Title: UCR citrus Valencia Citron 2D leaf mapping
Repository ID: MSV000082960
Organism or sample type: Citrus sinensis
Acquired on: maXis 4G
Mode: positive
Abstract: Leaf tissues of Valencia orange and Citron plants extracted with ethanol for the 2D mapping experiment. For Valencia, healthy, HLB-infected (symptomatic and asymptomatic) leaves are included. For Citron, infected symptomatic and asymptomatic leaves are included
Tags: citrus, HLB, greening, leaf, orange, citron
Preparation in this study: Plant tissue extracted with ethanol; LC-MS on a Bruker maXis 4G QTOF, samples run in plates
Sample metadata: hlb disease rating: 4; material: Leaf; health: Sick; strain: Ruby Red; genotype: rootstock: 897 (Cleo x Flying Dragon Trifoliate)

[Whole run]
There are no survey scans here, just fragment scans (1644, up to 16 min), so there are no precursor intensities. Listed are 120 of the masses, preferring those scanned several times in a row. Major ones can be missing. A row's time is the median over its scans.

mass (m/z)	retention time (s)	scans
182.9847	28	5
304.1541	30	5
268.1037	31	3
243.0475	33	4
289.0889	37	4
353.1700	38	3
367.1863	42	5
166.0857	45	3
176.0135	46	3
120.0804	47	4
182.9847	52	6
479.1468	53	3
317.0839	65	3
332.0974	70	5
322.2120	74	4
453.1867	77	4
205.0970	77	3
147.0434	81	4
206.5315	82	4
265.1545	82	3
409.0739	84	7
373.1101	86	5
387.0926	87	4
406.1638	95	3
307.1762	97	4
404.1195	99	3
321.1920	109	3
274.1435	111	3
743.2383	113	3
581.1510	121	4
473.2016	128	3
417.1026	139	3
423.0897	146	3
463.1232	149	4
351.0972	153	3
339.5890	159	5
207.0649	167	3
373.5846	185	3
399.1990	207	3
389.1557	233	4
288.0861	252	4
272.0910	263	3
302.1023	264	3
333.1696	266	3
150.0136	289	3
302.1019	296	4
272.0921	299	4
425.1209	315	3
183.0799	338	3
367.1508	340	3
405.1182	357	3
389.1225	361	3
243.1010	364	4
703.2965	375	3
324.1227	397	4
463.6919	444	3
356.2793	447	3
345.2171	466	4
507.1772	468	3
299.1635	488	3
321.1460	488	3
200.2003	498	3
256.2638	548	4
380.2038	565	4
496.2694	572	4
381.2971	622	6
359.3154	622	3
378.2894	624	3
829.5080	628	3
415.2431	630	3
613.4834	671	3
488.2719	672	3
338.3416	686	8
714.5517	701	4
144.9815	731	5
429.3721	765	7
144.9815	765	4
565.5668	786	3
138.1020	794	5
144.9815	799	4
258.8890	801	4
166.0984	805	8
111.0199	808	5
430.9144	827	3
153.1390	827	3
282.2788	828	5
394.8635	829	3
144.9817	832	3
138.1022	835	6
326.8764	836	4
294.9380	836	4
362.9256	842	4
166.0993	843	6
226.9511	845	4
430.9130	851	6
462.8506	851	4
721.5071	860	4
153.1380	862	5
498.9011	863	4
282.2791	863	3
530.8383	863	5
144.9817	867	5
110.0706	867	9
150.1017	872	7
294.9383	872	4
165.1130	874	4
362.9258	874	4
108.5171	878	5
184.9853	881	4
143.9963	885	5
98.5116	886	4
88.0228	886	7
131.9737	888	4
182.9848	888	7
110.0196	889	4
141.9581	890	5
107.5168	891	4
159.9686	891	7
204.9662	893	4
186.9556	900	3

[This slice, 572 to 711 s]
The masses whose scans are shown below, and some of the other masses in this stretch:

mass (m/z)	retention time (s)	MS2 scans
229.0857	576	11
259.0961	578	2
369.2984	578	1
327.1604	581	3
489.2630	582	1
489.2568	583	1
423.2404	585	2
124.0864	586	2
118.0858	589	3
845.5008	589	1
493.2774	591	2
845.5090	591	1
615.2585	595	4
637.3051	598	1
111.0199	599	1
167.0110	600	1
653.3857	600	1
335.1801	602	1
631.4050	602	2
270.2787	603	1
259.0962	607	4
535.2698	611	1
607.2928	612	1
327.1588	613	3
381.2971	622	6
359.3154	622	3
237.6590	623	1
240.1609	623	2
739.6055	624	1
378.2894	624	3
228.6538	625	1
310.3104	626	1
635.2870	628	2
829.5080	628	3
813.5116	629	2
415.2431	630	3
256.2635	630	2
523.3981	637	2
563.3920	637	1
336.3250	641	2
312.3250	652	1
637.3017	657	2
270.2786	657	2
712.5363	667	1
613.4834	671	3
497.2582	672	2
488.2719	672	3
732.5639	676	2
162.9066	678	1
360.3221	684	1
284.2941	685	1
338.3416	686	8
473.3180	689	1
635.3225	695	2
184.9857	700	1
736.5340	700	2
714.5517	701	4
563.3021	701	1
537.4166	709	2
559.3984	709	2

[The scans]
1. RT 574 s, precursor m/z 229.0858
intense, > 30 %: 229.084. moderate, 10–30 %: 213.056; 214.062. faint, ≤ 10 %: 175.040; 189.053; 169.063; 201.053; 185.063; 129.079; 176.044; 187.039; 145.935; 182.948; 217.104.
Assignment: The ion is C14H13O3+.

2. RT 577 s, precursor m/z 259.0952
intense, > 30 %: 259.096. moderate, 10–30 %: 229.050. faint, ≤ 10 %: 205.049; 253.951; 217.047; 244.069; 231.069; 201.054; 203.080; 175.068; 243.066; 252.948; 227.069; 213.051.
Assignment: Ion formula probably C15H15O4+.

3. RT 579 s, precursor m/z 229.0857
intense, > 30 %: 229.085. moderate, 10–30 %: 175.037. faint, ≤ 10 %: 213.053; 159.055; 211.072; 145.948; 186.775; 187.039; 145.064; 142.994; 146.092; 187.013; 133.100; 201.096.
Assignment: The ion is C14H13O3+.

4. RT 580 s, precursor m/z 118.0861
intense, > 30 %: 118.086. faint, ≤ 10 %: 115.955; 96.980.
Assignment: Ion formula probably C5H12NO2+. A better scan would help confirm this.

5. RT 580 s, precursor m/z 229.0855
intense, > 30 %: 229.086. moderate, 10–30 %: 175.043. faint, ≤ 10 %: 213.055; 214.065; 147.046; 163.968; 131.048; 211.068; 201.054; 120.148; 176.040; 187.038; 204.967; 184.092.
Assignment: The ion is C14H13O3+.

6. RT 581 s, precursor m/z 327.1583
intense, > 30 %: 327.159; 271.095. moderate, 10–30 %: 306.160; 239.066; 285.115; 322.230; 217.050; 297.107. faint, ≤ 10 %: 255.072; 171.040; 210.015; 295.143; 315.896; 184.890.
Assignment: The ion is C20H23O4+. A better scan would help confirm this.

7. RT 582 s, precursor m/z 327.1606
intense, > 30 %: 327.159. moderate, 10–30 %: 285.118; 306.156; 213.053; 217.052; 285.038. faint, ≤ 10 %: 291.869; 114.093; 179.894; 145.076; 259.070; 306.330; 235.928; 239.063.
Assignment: Ion formula probably C20H23O4+. A better scan would help confirm this.

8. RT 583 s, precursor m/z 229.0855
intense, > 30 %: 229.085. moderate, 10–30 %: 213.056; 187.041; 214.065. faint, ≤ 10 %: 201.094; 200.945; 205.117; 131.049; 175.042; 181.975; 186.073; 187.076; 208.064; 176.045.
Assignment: The ion is C14H13O3+.

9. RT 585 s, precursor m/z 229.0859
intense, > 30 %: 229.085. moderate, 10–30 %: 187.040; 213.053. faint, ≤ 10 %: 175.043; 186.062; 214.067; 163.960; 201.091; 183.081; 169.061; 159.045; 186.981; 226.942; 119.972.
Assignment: The ion is C14H13O3+.

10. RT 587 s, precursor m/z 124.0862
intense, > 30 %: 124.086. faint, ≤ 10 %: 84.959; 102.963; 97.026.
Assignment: Ion formula probably C6H10N3+.

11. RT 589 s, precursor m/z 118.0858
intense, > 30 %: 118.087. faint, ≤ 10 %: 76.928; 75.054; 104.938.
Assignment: The ion is C5H12NO2+. A better scan would help confirm this.

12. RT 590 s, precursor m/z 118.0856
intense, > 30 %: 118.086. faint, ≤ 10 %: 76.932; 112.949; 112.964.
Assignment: Ion formula probably C5H12NO2+.

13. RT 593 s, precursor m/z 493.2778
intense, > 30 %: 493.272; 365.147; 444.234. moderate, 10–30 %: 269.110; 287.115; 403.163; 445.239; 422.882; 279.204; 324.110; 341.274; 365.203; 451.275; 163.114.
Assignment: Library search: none. No formula scored well.

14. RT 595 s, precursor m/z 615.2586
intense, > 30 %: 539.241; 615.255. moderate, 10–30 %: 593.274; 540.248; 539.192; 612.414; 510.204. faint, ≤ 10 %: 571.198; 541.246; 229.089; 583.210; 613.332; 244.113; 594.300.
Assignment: Ion formula probably C35H36N4NaO5+. This ion alone may not settle the call. Confidence 0.73.
Annotated peaks:
- 539.192: C33H28N2NaO4+ loss of C2H8N2O
- 571.198: C32H28N4NaO5+ loss of C3H8
- 615.255: C35H36N4NaO5+ (precursor)

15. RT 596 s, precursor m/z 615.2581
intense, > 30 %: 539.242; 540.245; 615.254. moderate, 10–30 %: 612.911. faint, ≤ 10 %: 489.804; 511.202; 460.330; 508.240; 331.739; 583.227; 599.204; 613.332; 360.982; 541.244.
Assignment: Ion formula probably C35H36N4NaO5+. This ion alone may not settle the call. Confidence 0.77.
Annotated peaks:
- 508.240: C33H31N3NaO+
- 583.227: C34H32N4NaO4+ loss of CH4O
- 615.254: C35H36N4NaO5+ (precursor)

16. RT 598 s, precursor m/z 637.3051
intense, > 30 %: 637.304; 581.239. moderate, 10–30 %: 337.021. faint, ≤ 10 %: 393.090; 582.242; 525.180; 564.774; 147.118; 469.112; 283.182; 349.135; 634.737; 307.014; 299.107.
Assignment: Ion formula probably C23H46N6NaO13+. Confidence 0.69.
Annotated peaks:
- 147.118: C11H15+
- 283.182: C18H23N2O+
- 393.090: C10H18N4NaO11+
- 469.112: C11H22N6NaO13+
- 525.180: C15H30N6NaO13+
- 581.239: C19H38N6NaO13+ loss of C4H8
- 637.304: C23H46N6NaO13+ (precursor)
Ranked candidates for C23H46N6O13 [M+Na]+:
- Neomycin, NCC1OC(OC2C(CO)OC(OC3C(O)C(N)CC(N)C3OC3OC(CN)C(O)C(O)C3N)C2O)C(N)C(O)C1O, p=0.10
- not listed, p=0.90

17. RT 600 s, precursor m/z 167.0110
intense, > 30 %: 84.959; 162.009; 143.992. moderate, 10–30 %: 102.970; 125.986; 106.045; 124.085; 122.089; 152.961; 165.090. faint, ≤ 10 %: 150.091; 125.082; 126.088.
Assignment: Likely calcium adduct ion: CaC5H7N2O2+. Confidence 0.86.

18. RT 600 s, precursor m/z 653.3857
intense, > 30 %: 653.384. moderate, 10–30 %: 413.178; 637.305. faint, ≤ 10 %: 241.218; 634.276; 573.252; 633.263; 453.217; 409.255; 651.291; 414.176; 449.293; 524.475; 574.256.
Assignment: Ion formula probably C33H58NaO11+. A better scan would help confirm this.

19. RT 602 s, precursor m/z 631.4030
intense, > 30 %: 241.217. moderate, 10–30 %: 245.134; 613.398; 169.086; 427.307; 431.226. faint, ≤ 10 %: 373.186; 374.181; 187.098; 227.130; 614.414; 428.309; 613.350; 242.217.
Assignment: C33H59O11+; most likely C33H58O11 as [M+H]+. No structure assigned. This ion alone may not settle the call. Confidence 0.76.
Annotated peaks:
- 169.086: C9H13O3+
- 187.098: C9H15O4+
- 241.217: C15H29O2+
- 245.134: C19H17+
- 373.186: C18H29O8+
- 427.307: C24H43O6+
- 431.226: C21H35O9+
- 613.398: C33H57O10+ loss of H2O

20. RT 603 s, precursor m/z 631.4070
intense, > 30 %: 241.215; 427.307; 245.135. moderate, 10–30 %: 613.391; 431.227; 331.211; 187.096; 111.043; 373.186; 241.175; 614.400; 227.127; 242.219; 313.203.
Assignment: C33H59O11+; most likely C33H58O11 as [M+H]+. No structure assigned. This ion alone may not settle the call. Confidence 0.83.
Annotated peaks:
- 111.043: C6H7O2+
- 187.096: C9H15O4+
- 227.127: C12H19O4+
- 241.215: C15H29O2+
- 313.203: C17H29O5+
- 331.211: C17H31O6+
- 373.186: C18H29O8+
- 427.307: C24H43O6+
- 431.227: C21H35O9+
- 613.391: C33H57O10+ loss of H2O

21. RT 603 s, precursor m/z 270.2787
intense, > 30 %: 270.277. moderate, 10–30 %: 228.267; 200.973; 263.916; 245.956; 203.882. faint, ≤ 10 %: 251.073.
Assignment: Ion formula probably C17H36NO+.

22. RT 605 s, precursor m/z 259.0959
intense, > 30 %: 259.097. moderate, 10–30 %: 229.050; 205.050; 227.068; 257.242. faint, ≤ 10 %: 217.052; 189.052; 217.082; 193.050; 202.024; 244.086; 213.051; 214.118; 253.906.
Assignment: The ion is C15H15O4+.

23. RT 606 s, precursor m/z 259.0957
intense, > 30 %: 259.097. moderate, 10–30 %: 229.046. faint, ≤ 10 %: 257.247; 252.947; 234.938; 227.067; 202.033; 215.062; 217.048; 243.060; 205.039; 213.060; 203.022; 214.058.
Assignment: Ion formula probably C15H15O4+.

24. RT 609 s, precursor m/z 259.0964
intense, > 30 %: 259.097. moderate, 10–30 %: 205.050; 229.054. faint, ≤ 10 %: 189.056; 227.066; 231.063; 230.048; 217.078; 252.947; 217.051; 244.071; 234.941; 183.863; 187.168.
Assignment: The ion is C15H15O4+.

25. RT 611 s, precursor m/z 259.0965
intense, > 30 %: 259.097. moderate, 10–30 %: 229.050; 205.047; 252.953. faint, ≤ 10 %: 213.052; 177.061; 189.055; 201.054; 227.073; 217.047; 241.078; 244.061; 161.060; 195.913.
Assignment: The ion is C15H15O4+.

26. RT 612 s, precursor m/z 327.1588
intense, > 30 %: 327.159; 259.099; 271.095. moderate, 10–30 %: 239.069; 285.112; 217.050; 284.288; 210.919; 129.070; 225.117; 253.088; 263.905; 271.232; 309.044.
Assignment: The ion is C20H23O4+.

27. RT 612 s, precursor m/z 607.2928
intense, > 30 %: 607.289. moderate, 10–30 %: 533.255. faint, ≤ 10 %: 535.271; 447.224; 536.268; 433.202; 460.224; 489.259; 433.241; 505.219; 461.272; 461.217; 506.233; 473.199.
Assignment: C36H39N4O5+; most likely C36H38N4O5 as [M+H]+. No structure assigned. Confidence 0.76. Class: Tetrapyrroles and derivatives. A better scan would help confirm this.
Annotated peaks:
- 447.224: C27H31N2O4+
- 461.217: C26H29N4O4+
- 505.219: C31H29N4O3+
- 506.233: C33H32NO4+
- 533.255: C33H33N4O3+ loss of C3H6O2
- 535.271: C33H35N4O3+ loss of C3H4O2
- 607.289: C36H39N4O5+ (precursor)

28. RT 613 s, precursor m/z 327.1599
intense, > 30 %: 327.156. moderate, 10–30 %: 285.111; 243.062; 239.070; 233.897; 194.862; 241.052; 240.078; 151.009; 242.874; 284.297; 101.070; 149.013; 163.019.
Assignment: The ion is C20H23O4+. Much of the strong signal is not assigned to this ion.

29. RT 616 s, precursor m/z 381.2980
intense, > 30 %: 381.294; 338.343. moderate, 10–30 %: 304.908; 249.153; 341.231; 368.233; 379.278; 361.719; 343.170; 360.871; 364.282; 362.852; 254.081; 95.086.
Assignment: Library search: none. No formula scored well. Small ions: 95.086 C7H11+.

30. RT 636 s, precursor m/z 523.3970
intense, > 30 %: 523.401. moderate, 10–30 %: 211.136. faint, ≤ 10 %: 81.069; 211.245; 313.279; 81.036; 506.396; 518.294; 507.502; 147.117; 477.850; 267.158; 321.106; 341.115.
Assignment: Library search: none. No formula scored well. Small ions: 147.117 C11H15+.

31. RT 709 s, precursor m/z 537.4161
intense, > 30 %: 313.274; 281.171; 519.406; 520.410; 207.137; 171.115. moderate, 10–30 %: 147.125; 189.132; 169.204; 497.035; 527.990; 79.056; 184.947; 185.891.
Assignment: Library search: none. No formula scored well. Precursor loses H2O to 519.406. Small ions: 147.125 C5H15N4O+.

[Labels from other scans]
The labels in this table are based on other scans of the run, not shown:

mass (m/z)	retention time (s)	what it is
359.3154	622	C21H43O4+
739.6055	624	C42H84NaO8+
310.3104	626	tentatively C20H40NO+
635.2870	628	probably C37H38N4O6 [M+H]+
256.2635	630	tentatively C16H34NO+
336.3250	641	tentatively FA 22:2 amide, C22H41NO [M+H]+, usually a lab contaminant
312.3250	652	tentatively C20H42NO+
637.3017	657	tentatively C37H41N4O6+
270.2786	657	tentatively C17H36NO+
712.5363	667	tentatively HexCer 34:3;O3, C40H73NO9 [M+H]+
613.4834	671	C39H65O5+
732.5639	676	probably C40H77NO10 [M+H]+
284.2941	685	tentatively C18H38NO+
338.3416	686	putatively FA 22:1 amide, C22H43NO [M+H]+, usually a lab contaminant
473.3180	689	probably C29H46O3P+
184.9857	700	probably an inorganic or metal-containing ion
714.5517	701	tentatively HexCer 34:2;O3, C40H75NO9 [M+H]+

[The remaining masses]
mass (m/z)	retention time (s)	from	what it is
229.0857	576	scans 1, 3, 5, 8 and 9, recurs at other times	probably C14H13O3+ (perhaps background, or a peak's tail)
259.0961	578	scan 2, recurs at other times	tentatively C15H15O4+ (perhaps background, or a peak's tail)
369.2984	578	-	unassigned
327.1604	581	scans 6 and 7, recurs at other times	probably C20H23O4+ (perhaps background, or a peak's tail)
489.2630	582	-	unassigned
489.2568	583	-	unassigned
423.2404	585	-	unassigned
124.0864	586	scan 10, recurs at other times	tentatively C6H10N3+ (perhaps background, or a peak's tail)
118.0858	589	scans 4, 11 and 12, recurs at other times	tentatively C5H12NO2+ (perhaps background, or a peak's tail)
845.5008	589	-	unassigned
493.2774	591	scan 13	unassigned
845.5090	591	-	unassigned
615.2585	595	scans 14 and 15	tentatively C35H36N4NaO5+
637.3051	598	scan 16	tentatively C23H46N6NaO13+
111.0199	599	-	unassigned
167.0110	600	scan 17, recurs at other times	probably a calcium adduct ion (perhaps background, or a peak's tail)
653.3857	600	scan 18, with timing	probably [M+Na]+ of the molecule that gives 631.4050 (C33H58O11)
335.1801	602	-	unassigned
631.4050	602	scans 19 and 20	probably C33H58O11 [M+H]+
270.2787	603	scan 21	tentatively C17H36NO+
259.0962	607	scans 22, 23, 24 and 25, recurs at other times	probably C15H15O4+ (perhaps background, or a peak's tail)
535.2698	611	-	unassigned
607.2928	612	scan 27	probably C36H38N4O5 [M+H]+
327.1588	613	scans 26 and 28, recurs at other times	probably C20H23O4+ (perhaps background, or a peak's tail)
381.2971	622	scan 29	unassigned
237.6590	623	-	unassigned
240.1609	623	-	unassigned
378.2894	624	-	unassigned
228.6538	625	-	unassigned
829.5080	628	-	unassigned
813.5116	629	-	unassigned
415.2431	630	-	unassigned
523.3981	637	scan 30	unassigned
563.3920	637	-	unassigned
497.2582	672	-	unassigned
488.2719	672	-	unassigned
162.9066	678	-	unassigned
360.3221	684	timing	probably [M+Na]+ of the molecule that gives 338.3416 (putatively FA 22:1 amide), usually a lab contaminant
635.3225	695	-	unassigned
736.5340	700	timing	probably [M+Na]+ of the molecule that gives 714.5517 (tentatively HexCer 34:2;O3)
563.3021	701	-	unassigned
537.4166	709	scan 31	unassigned
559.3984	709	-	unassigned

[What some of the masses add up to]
- At 602 s, 2 masses probably come from one molecule, C33H58O11: 631.4050 [M+H]+ and 653.3857 [M+Na]+.
- At 686 s, 2 masses probably come from one molecule, putatively FA 22:1 amide (C22H43NO), usually a lab contaminant: 338.3416 [M+H]+ and 360.3221 [M+Na]+.
- At 701 s, 2 masses probably come from one molecule, tentatively HexCer 34:2;O3 (C40H75NO9): 714.5517 [M+H]+ and 736.5340 [M+Na]+.